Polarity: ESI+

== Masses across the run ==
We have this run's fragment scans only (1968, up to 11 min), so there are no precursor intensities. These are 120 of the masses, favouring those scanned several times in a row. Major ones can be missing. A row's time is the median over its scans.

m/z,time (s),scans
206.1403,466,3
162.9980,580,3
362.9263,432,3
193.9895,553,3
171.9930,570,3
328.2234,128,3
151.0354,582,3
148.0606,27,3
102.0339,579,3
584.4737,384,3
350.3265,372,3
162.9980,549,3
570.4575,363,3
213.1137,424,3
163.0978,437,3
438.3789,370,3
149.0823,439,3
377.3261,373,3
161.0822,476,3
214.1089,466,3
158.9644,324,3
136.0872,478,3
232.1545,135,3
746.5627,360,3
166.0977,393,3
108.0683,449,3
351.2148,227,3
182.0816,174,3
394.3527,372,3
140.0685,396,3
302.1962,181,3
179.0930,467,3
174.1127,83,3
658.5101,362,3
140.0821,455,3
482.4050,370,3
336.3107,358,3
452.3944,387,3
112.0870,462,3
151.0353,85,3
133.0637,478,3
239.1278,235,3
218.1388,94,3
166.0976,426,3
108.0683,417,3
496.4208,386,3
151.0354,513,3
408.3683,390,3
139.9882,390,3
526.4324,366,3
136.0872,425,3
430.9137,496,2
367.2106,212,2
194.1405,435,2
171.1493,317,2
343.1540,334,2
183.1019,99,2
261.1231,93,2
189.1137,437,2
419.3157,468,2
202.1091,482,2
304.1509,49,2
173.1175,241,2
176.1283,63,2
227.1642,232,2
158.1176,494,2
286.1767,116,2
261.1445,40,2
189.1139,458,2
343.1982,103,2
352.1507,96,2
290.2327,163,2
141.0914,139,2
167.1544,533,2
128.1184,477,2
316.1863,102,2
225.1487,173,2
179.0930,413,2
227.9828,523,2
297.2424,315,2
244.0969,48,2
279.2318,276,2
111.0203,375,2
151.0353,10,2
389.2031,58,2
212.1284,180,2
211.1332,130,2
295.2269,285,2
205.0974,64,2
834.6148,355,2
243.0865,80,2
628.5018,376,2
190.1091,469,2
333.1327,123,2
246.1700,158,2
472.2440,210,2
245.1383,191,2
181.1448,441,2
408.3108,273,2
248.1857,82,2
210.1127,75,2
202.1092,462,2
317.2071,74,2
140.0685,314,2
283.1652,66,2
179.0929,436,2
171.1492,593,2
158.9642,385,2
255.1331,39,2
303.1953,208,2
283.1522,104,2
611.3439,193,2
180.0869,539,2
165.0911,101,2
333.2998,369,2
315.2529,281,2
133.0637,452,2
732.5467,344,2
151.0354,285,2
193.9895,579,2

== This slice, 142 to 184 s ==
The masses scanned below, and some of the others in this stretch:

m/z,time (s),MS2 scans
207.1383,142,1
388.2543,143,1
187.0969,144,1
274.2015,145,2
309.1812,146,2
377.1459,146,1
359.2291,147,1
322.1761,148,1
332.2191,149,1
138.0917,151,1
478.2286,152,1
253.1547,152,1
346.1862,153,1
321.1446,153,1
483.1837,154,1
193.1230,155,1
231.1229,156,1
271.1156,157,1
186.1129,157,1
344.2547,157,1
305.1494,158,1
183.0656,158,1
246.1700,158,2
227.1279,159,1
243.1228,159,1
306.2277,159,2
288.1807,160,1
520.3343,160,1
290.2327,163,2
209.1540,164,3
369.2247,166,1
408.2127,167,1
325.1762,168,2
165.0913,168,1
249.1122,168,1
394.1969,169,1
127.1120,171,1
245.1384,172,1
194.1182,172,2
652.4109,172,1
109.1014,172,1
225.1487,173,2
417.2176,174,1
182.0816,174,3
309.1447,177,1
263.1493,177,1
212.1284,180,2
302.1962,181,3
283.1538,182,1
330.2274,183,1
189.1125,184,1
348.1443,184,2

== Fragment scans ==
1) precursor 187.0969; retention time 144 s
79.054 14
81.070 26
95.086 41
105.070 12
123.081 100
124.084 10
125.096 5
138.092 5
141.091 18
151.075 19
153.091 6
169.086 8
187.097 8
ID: Ion formula C9H15O4+; adduct and structure open. (p = 1.00).
Peak formulas, by exact mass:
  79.054: C6H7+ (loss of C3H8O4)
  81.070: C6H9+ (loss of C3H6O4)
  95.086: C7H11+ (loss of C2H4O4)
  105.070: C8H9+
  123.081: C8H11O+ (loss of CH2O2 + H2O)
  125.096: C8H13O+ (loss of CH2O3)
  141.091: C8H13O2+ (loss of CH2O2)
  151.075: C9H11O2+ (loss of 2 H2O)
  169.086: C9H13O3+ (loss of H2O)
  187.097: C9H15O4+ precursor

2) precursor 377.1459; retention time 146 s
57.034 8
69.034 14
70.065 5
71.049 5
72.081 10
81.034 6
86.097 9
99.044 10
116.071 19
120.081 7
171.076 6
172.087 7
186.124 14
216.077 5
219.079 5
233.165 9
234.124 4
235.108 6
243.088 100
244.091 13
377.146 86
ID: Formula C17H20N4O6, ion [M+H]+. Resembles Riboflavin (Cc1cc2nc3c(O)nc(=O)nc-3n(CC(O)C(O)C(O)CO)c2cc1C) but not peak for peak; possibly an isomer.
Peak formulas, by exact mass:
  57.034: C3H5O+
  69.034: C4H5O+
  71.049: C4H7O+
  81.034: C5H5O+
  99.044: C5H7O2+
  172.087: C10H10N3+
  216.077: C11H10N3O2+ (loss of C6H11NO4)
  243.088: C12H11N4O2+ (loss of C5H10O4)
  377.146: C17H21N4O6+ precursor

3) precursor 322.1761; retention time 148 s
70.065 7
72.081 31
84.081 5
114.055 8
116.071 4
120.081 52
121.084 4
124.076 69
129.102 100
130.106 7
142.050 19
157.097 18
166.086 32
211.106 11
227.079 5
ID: Likely formula C16H23N3O4 ([M+H]+, ion C16H24N3O4+). (p = 0.99).
Peak formulas, by exact mass:
  70.065: C4H8N+
  72.081: C4H10N+
  84.081: C5H10N+
  114.055: C5H8NO2+
  116.071: C5H10NO2+
  120.081: C8H10N+
  124.076: C7H10NO+ (loss of C9H14N2O3)
  129.102: C6H13N2O+ (loss of C10H11NO3)
  142.050: C6H8NO3+ (loss of C10H16N2O)
  157.097: C7H13N2O2+ (loss of C9H11NO2)
  166.086: C9H12NO2+ (loss of C7H12N2O2)

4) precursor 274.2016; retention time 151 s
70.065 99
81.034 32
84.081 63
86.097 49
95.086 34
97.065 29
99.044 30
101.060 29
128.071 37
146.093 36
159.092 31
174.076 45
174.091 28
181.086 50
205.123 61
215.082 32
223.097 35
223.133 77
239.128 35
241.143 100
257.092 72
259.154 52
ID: Ion formula C14H28NO4+; adduct and structure open. This scan alone may not settle the call. (p = 0.94).
Peak formulas, by exact mass:
  70.065: C4H8N+
  81.034: C5H5O+
  84.081: C5H10N+ (loss of C9H18O4)
  86.097: C5H12N+ (loss of C9H16O4)
  95.086: C7H11+ (loss of C7H17NO4)
  97.065: C6H9O+ (loss of C8H19NO3)
  99.044: C5H7O2+ (loss of C9H21NO2)
  101.060: C5H9O2+ (loss of C9H19NO2)
  128.071: C6H10NO2+ (loss of C8H18O2)
  174.076: C7H12NO4+ (loss of C7H16)

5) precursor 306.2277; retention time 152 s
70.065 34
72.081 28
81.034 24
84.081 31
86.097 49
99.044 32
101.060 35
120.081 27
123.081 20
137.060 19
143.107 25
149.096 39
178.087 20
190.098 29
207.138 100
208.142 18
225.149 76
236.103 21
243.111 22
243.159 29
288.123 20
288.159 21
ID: Tentative composition C15H32NO5+. (p = 0.59).
Peak formulas, by exact mass:
  81.034: C5H5O+
  99.044: C5H7O2+
  101.060: C5H9O2+
  123.081: C8H11O+
  137.060: C8H9O2+
  143.107: C8H15O2+ (loss of C7H17NO3)
  149.096: C10H13O+
  207.138: C13H19O2+
  225.149: C13H21O3+
  243.159: C13H23O4+

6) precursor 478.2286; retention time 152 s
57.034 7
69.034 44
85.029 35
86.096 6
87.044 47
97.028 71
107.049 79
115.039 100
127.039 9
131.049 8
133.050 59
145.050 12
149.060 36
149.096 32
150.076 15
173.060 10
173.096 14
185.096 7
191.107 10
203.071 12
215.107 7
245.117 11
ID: Ion formula C21H36NO11+; adduct and structure open. (p = 1.00).
Peak formulas, by exact mass:
  57.034: C3H5O+
  69.034: C4H5O+
  85.029: C4H5O2+
  87.044: C4H7O2+
  97.028: C5H5O2+
  107.049: C7H7O+
  115.039: C5H7O3+
  127.039: C6H7O3+
  131.049: C9H7O+
  133.050: C5H9O4+
  145.050: C6H9O4+
  149.060: C9H9O2+
  149.096: C10H13O+
  150.076: C5H12NO4+
  173.060: C11H9O2+
  173.096: C12H13O+
  185.096: C13H13O+
  191.107: C12H15O2+
  203.071: C12H11O3+
  215.107: C14H15O2+
  245.117: C15H17O3+

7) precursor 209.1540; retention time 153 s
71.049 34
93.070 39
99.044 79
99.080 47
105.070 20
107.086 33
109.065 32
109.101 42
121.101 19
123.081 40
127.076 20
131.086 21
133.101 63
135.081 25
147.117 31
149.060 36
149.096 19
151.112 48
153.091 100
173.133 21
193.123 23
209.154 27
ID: Formula only (level 4): ion C13H21O2+; adduct uncertain.
Peak formulas, by exact mass:
  71.049: C4H7O+ (loss of C9H14O)
  93.070: C7H9+ (loss of C6H12O2)
  99.044: C5H7O2+ (loss of C8H14)
  99.080: C6H11O+ (loss of C7H10O)
  105.070: C8H9+ (loss of C5H12O2)
  107.086: C8H11+ (loss of C5H10O2)
  109.065: C7H9O+ (loss of C6H12O)
  109.101: C8H13+ (loss of C5H8O2)
  121.101: C9H13+ (loss of C4H8O2)
  123.081: C8H11O+ (loss of C5H10O)
  127.076: C7H11O2+ (loss of C6H10)
  131.086: C10H11+
  133.101: C10H13+ (loss of C3H8O2)
  135.081: C9H11O+ (loss of C4H10O)
  147.117: C11H15+ (loss of C2H6O2)
  149.096: C10H13O+ (loss of C3H8O)
  151.112: C10H15O+ (loss of C3H6O)
  153.091: C9H13O2+ (loss of C4H8)
  173.133: C13H17+ (loss of 2 H2O)
  193.123: C12H17O2+ (loss of CH4)
  209.154: C13H21O2+ precursor

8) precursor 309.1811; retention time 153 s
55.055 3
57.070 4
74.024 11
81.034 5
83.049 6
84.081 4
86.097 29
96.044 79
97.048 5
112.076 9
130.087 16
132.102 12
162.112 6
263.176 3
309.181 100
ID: Tentative composition C16H25N2O4+. (p = 0.71).
Peak formulas, by exact mass:
  55.055: C4H7+
  57.070: C4H9+
  74.024: C2H4NO2+
  81.034: C5H5O+
  83.049: C5H7O+
  84.081: C5H10N+
  86.097: C5H12N+
  96.044: C5H6NO+
  112.076: C6H10NO+ (loss of C10H15NO3)
  130.087: C6H12NO2+ (loss of C10H13NO2)
  132.102: C6H14NO2+ (loss of C10H11NO2)
  162.112: C7H16NO3+ (loss of C9H9NO)
  263.176: C15H23N2O2+ (loss of CH2O2)
  309.181: C16H25N2O4+ precursor

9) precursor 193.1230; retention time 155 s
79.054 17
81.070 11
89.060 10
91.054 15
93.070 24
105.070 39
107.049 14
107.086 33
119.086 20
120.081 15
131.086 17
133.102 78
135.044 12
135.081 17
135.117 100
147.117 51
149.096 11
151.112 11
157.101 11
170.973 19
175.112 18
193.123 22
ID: Precursor ion composition C12H17O2+; no structure assigned.
Peak formulas, by exact mass:
  79.054: C6H7+ (loss of C6H10O2)
  81.070: C6H9+ (loss of C6H8O2)
  91.054: C7H7+ (loss of C5H10O2)
  93.070: C7H9+ (loss of C5H8O2)
  105.070: C8H9+ (loss of C4H8O2)
  107.049: C7H7O+ (loss of C5H10O)
  107.086: C8H11+ (loss of C4H6O2)
  119.086: C9H11+ (loss of C3H6O2)
  131.086: C10H11+ (loss of C2H6O2)
  133.102: C10H13+ (loss of C2H4O2)
  135.044: C8H7O2+ (loss of C4H10)
  135.081: C9H11O+ (loss of C3H6O)
  135.117: C10H15+ (loss of C2H2O2)
  147.117: C11H15+ (loss of CH2O2)
  149.096: C10H13O+ (loss of C2H4O)
  151.112: C10H15O+ (loss of C2H2O)
  157.101: C12H13+ (loss of 2 H2O)
  175.112: C12H15O+ (loss of H2O)
  193.123: C12H17O2+ precursor

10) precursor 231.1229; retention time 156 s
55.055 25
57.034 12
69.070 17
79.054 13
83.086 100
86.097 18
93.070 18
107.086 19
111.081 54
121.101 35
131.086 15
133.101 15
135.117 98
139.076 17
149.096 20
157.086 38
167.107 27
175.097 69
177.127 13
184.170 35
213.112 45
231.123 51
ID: Formula only (level 4): ion C11H19O5+; adduct uncertain.
Peak formulas, by exact mass:
  55.055: C4H7+ (loss of C7H12O5)
  57.034: C3H5O+ (loss of C8H14O4)
  69.070: C5H9+ (loss of C6H10O5)
  79.054: C6H7+ (loss of C5H12O5)
  83.086: C6H11+ (loss of C5H8O5)
  93.070: C7H9+ (loss of C4H10O5)
  107.086: C8H11+ (loss of C3H8O5)
  111.081: C7H11O+ (loss of C4H8O4)
  121.101: C9H13+ (loss of C2H6O5)
  131.086: C10H11+
  133.101: C10H13+
  135.117: C10H15+ (loss of CH4O5)
  139.076: C8H11O2+ (loss of C3H8O3)
  149.096: C10H13O+
  157.086: C8H13O3+ (loss of C3H6O2)
  167.107: C10H15O2+ (loss of CH2O2 + H2O)
  175.097: C8H15O4+ (loss of C3H4O)
  213.112: C11H17O4+ (loss of H2O)
  231.123: C11H19O5+ precursor

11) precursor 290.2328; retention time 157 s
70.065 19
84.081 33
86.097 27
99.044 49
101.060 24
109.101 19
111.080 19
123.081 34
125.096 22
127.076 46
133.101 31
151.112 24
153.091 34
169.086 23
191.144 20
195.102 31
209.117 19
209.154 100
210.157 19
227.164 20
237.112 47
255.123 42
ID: Tentative composition C15H32NO4+. (p = 0.74).
Peak formulas, by exact mass:
  99.044: C5H7O2+
  101.060: C5H9O2+ (loss of C10H23NO2)
  109.101: C8H13+
  111.080: C7H11O+
  123.081: C8H11O+
  125.096: C8H13O+
  127.076: C7H11O2+
  133.101: C10H13+
  151.112: C10H15O+
  153.091: C9H13O2+
  191.144: C13H19O+
  209.154: C13H21O2+
  227.164: C13H23O3+

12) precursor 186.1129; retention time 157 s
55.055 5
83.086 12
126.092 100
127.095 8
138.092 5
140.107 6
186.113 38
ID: Ion formula C9H16NO3+; adduct and structure open. (p = 0.99).
Peak formulas, by exact mass:
  55.055: C4H7+ (loss of C5H9NO3)
  83.086: C6H11+ (loss of C3H5NO3)
  126.092: C7H12NO+ (loss of C2H4O2)
  138.092: C8H12NO+ (loss of CH4O2)
  140.107: C8H14NO+ (loss of CH2O2)
  186.113: C9H16NO3+ precursor

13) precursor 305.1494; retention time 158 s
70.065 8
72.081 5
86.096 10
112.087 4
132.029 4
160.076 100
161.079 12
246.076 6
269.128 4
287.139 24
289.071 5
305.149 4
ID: Likely formula C16H20N2O4 ([M+H]+, ion C16H21N2O4+). (p = 0.95).
Peak formulas, by exact mass:
  70.065: C4H8N+
  72.081: C4H10N+
  86.096: C5H12N+
  132.029: C4H6NO4+ (loss of C12H15N)
  160.076: C10H10NO+ (loss of C6H11NO3)
  246.076: C13H12NO4+ (loss of C3H9N)
  287.139: C16H19N2O3+ (loss of H2O)
  305.149: C16H21N2O4+ precursor
Chance of each structure for C16H20N2O4 [M+H]+:
  O=C(O)CCCCC(=O)NCCc1c[nH]c2ccc(O)cc12 (in silico) 0.20
  something else 0.80

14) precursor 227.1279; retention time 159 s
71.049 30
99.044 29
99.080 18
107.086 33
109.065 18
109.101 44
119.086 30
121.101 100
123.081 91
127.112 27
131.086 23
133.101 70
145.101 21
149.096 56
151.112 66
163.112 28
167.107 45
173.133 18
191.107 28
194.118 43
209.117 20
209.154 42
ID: Precursor ion composition C12H19O4+; no structure assigned.
Peak formulas, by exact mass:
  71.049: C4H7O+ (loss of C8H12O3)
  99.044: C5H7O2+ (loss of C7H12O2)
  99.080: C6H11O+ (loss of C6H8O3)
  107.086: C8H11+ (loss of C4H8O4)
  109.065: C7H9O+ (loss of C5H10O3)
  109.101: C8H13+ (loss of C4H6O4)
  119.086: C9H11+ (loss of C3H8O4)
  121.101: C9H13+ (loss of C3H6O4)
  123.081: C8H11O+ (loss of C4H8O3)
  127.112: C8H15O+ (loss of C4H4O3)
  131.086: C10H11+
  133.101: C10H13+ (loss of C2H6O4)
  145.101: C11H13+
  149.096: C10H13O+ (loss of C2H6O3)
  151.112: C10H15O+ (loss of C2H4O3)
  163.112: C11H15O+ (loss of CH2O2 + H2O)
  167.107: C10H15O2+ (loss of C2H4O2)
  191.107: C12H15O2+ (loss of 2 H2O)
  209.117: C12H17O3+ (loss of H2O)

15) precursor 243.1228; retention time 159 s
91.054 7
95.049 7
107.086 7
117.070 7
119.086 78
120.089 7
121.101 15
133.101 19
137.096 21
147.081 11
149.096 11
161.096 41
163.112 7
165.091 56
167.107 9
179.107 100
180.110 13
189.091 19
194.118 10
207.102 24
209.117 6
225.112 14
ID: Ion formula C12H19O5+; adduct and structure open. (p = 1.00).
Peak formulas, by exact mass:
  91.054: C7H7+ (loss of C5H12O5)
  95.049: C6H7O+ (loss of C6H12O4)
  107.086: C8H11+ (loss of C4H8O5)
  117.070: C9H9+
  119.086: C9H11+ (loss of C3H8O5)
  121.101: C9H13+ (loss of C3H6O5)
  133.101: C10H13+ (loss of C2H6O5)
  137.096: C9H13O+ (loss of C3H6O4)
  147.081: C10H11O+
  149.096: C10H13O+ (loss of C2H6O4)
  161.096: C11H13O+
  163.112: C11H15O+ (loss of CH4O4)
  165.091: C10H13O2+ (loss of C2H6O3)
  167.107: C10H15O2+ (loss of C2H4O3)
  179.107: C11H15O2+ (loss of CH2O2 + H2O)
  189.091: C12H13O2+ (loss of 3 H2O)
  207.102: C12H15O3+ (loss of 2 H2O)
  225.112: C12H17O4+ (loss of H2O)

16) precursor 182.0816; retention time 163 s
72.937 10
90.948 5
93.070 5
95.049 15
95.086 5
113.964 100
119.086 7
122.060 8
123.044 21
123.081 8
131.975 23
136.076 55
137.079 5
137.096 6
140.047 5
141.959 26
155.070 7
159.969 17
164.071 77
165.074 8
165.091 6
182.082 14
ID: Likely formula C9H11NO3 ([M+H]+, ion C9H12NO3+).

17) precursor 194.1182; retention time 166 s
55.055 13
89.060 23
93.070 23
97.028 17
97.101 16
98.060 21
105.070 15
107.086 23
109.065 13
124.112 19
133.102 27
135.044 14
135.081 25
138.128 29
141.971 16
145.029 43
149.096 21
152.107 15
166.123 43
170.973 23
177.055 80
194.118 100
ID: Tentative composition C11H16NO2+. This scan alone may not settle the call. (p = 0.76).
Peak formulas, by exact mass:
  55.055: C4H7+ (loss of C7H9NO2)
  93.070: C7H9+ (loss of C4H7NO2)
  97.028: C5H5O2+ (loss of C6H11N)
  97.101: C7H13+ (loss of C4H3NO2)
  98.060: C5H8NO+ (loss of C6H8O)
  105.070: C8H9+ (loss of C3H7NO2)
  107.086: C8H11+ (loss of C3H5NO2)
  109.065: C7H9O+ (loss of C4H7NO)
  124.112: C8H14N+ (loss of C3H2O2)
  133.102: C10H13+ (loss of CH3NO2)
  135.044: C8H7O2+ (loss of C3H9N)
  135.081: C9H11O+ (loss of C2H5NO)
  138.128: C9H16N+ (loss of C2O2)
  149.096: C10H13O+ (loss of CH3NO)
  152.107: C9H14NO+ (loss of C2H2O)
  166.123: C10H16NO+ (loss of CO)
  194.118: C11H16NO2+ precursor

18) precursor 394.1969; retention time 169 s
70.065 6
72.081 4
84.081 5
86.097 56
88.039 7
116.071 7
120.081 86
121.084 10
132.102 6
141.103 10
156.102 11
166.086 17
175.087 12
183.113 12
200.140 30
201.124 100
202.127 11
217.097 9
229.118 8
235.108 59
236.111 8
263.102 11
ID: Likely formula C19H27N3O6 ([M+H]+, ion C19H28N3O6+). (p = 0.99). Class: Polypeptides.
Peak formulas, by exact mass:
  70.065: C4H8N+
  72.081: C4H10N+
  84.081: C5H10N+
  86.097: C5H12N+
  88.039: C3H6NO2+
  116.071: C5H10NO2+
  120.081: C8H10N+
  132.102: C6H14NO2+
  141.103: C7H13N2O+
  156.102: C8H14NO2+
  166.086: C9H12NO2+
  175.087: C10H11N2O+
  183.113: C9H15N2O2+
  200.140: C9H18N3O2+ (loss of C10H10O4)
  201.124: C9H17N2O3+ (loss of C10H11NO3)
  217.097: C12H13N2O2+ (loss of C7H15NO4)
  229.118: C10H17N2O4+ (loss of C9H11NO2)
  235.108: C12H15N2O3+ (loss of C7H13NO3)
  263.102: C13H15N2O4+ (loss of C6H13NO2)
Chance of each structure for C19H27N3O6 [M+H]+:
  Asp-Phe-Ile, CCC(C)C(NC(=O)C(Cc1ccccc1)NC(=O)C(N)CC(=O)O)C(=O)O 0.17
  Asp-Ile-Phe, CCC(C)C(NC(=O)C(N)CC(=O)O)C(=O)NC(Cc1ccccc1)C(=O)O 0.04
  something else 0.79

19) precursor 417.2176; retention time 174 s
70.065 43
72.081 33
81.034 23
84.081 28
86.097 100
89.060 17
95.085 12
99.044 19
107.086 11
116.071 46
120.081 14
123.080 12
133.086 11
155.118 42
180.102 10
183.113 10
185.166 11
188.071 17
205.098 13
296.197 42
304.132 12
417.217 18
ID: Small ions: 155.118 C8H15N2O+, 133.086 C6H13O3+, 123.080 C8H11O+, 120.081 C8H10N+, 116.071 C5H10NO2+, 107.086 C8H11+, 99.044 C5H7O2+, 95.085 C7H11+, 89.060 C4H9O2+, 86.097 C5H12N+, 84.081 C5H10N+, 81.034 C5H5O+, 72.081 C4H10N+, 70.065 C4H8N+. Commonly read as 89.060 (polyethylene glycol unit), 86.097 (leucine or isoleucine immonium), 84.081 (lysine or pipecolate immonium), though other structures fit. No confident formula. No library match.

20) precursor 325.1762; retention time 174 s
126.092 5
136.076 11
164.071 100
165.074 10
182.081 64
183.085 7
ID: Tentative composition C16H25N2O5+. Another ion of the same compound would help confirm this. (p = 0.68).
Peak formulas, by exact mass:
  126.092: C7H12NO+ (loss of C9H13NO4)
  136.076: C8H10NO+ (loss of C8H15NO4)
  164.071: C9H10NO2+ (loss of C7H15NO3)
  182.081: C9H12NO3+ (loss of C7H13NO2)

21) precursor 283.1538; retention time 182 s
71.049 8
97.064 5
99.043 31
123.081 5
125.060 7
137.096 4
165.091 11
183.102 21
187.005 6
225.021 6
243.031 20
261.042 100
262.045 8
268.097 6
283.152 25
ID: Ion formula C15H23O5+; adduct and structure open. This scan alone may not settle the call. Some main peaks are unassigned, so the spectrum may be mixed.

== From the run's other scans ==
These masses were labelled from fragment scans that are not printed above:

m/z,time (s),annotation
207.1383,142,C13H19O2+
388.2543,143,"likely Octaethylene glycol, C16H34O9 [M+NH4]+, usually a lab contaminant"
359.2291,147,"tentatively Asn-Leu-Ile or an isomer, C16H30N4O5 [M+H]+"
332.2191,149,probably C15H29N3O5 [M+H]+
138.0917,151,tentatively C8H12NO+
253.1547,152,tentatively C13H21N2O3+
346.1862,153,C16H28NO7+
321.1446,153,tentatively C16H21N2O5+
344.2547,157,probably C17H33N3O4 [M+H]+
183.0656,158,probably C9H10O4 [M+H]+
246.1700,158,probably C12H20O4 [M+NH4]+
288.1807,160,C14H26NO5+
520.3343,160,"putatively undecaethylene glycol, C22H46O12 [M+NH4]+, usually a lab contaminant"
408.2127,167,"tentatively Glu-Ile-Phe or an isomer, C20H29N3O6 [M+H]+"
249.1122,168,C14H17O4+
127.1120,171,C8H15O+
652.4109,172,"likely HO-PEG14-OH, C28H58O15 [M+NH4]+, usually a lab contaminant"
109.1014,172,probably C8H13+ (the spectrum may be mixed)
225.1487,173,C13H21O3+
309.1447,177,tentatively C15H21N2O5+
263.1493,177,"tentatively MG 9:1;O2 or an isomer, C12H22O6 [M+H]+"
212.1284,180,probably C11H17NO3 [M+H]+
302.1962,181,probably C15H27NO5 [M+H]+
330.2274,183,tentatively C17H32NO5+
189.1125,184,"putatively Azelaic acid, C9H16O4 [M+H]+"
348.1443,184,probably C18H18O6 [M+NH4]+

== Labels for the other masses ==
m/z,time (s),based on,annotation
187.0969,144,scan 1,C9H15O4+
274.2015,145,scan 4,probably C14H28NO4+
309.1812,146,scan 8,tentatively C16H25N2O4+
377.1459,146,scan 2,"tentatively Riboflavin or an isomer, C17H20N4O6 [M+H]+"
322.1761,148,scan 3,probably C16H23N3O4 [M+H]+
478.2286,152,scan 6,C21H36NO11+
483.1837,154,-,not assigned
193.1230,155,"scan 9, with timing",probably [M+H-2H2O]+ of the molecule that gives 246.1700 (C12H20O4)
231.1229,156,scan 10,C11H19O5+
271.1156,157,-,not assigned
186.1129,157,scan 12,C9H16NO3+
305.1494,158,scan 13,probably C16H20N2O4 [M+H]+
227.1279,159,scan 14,C12H19O4+
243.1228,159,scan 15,C12H19O5+
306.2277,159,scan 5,tentatively C15H32NO5+
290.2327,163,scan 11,tentatively C15H32NO4+
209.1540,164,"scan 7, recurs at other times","C13H21O2+ (perhaps background, or a peak's tail)"
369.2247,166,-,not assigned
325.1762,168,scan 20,tentatively C16H25N2O5+
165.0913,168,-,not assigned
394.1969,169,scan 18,probably C19H27N3O6 [M+H]+
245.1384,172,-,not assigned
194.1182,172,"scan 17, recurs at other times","tentatively C11H16NO2+ (perhaps background, or a peak's tail)"
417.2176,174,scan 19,not assigned
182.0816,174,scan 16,probably C9H11NO3 [M+H]+
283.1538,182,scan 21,probably C15H23O5+ (the spectrum may be mixed)

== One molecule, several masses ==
- At 158 s, 2 masses probably come from one molecule, C12H20O4: 246.1700 [M+NH4]+ and 193.1230 [M+H-2H2O]+.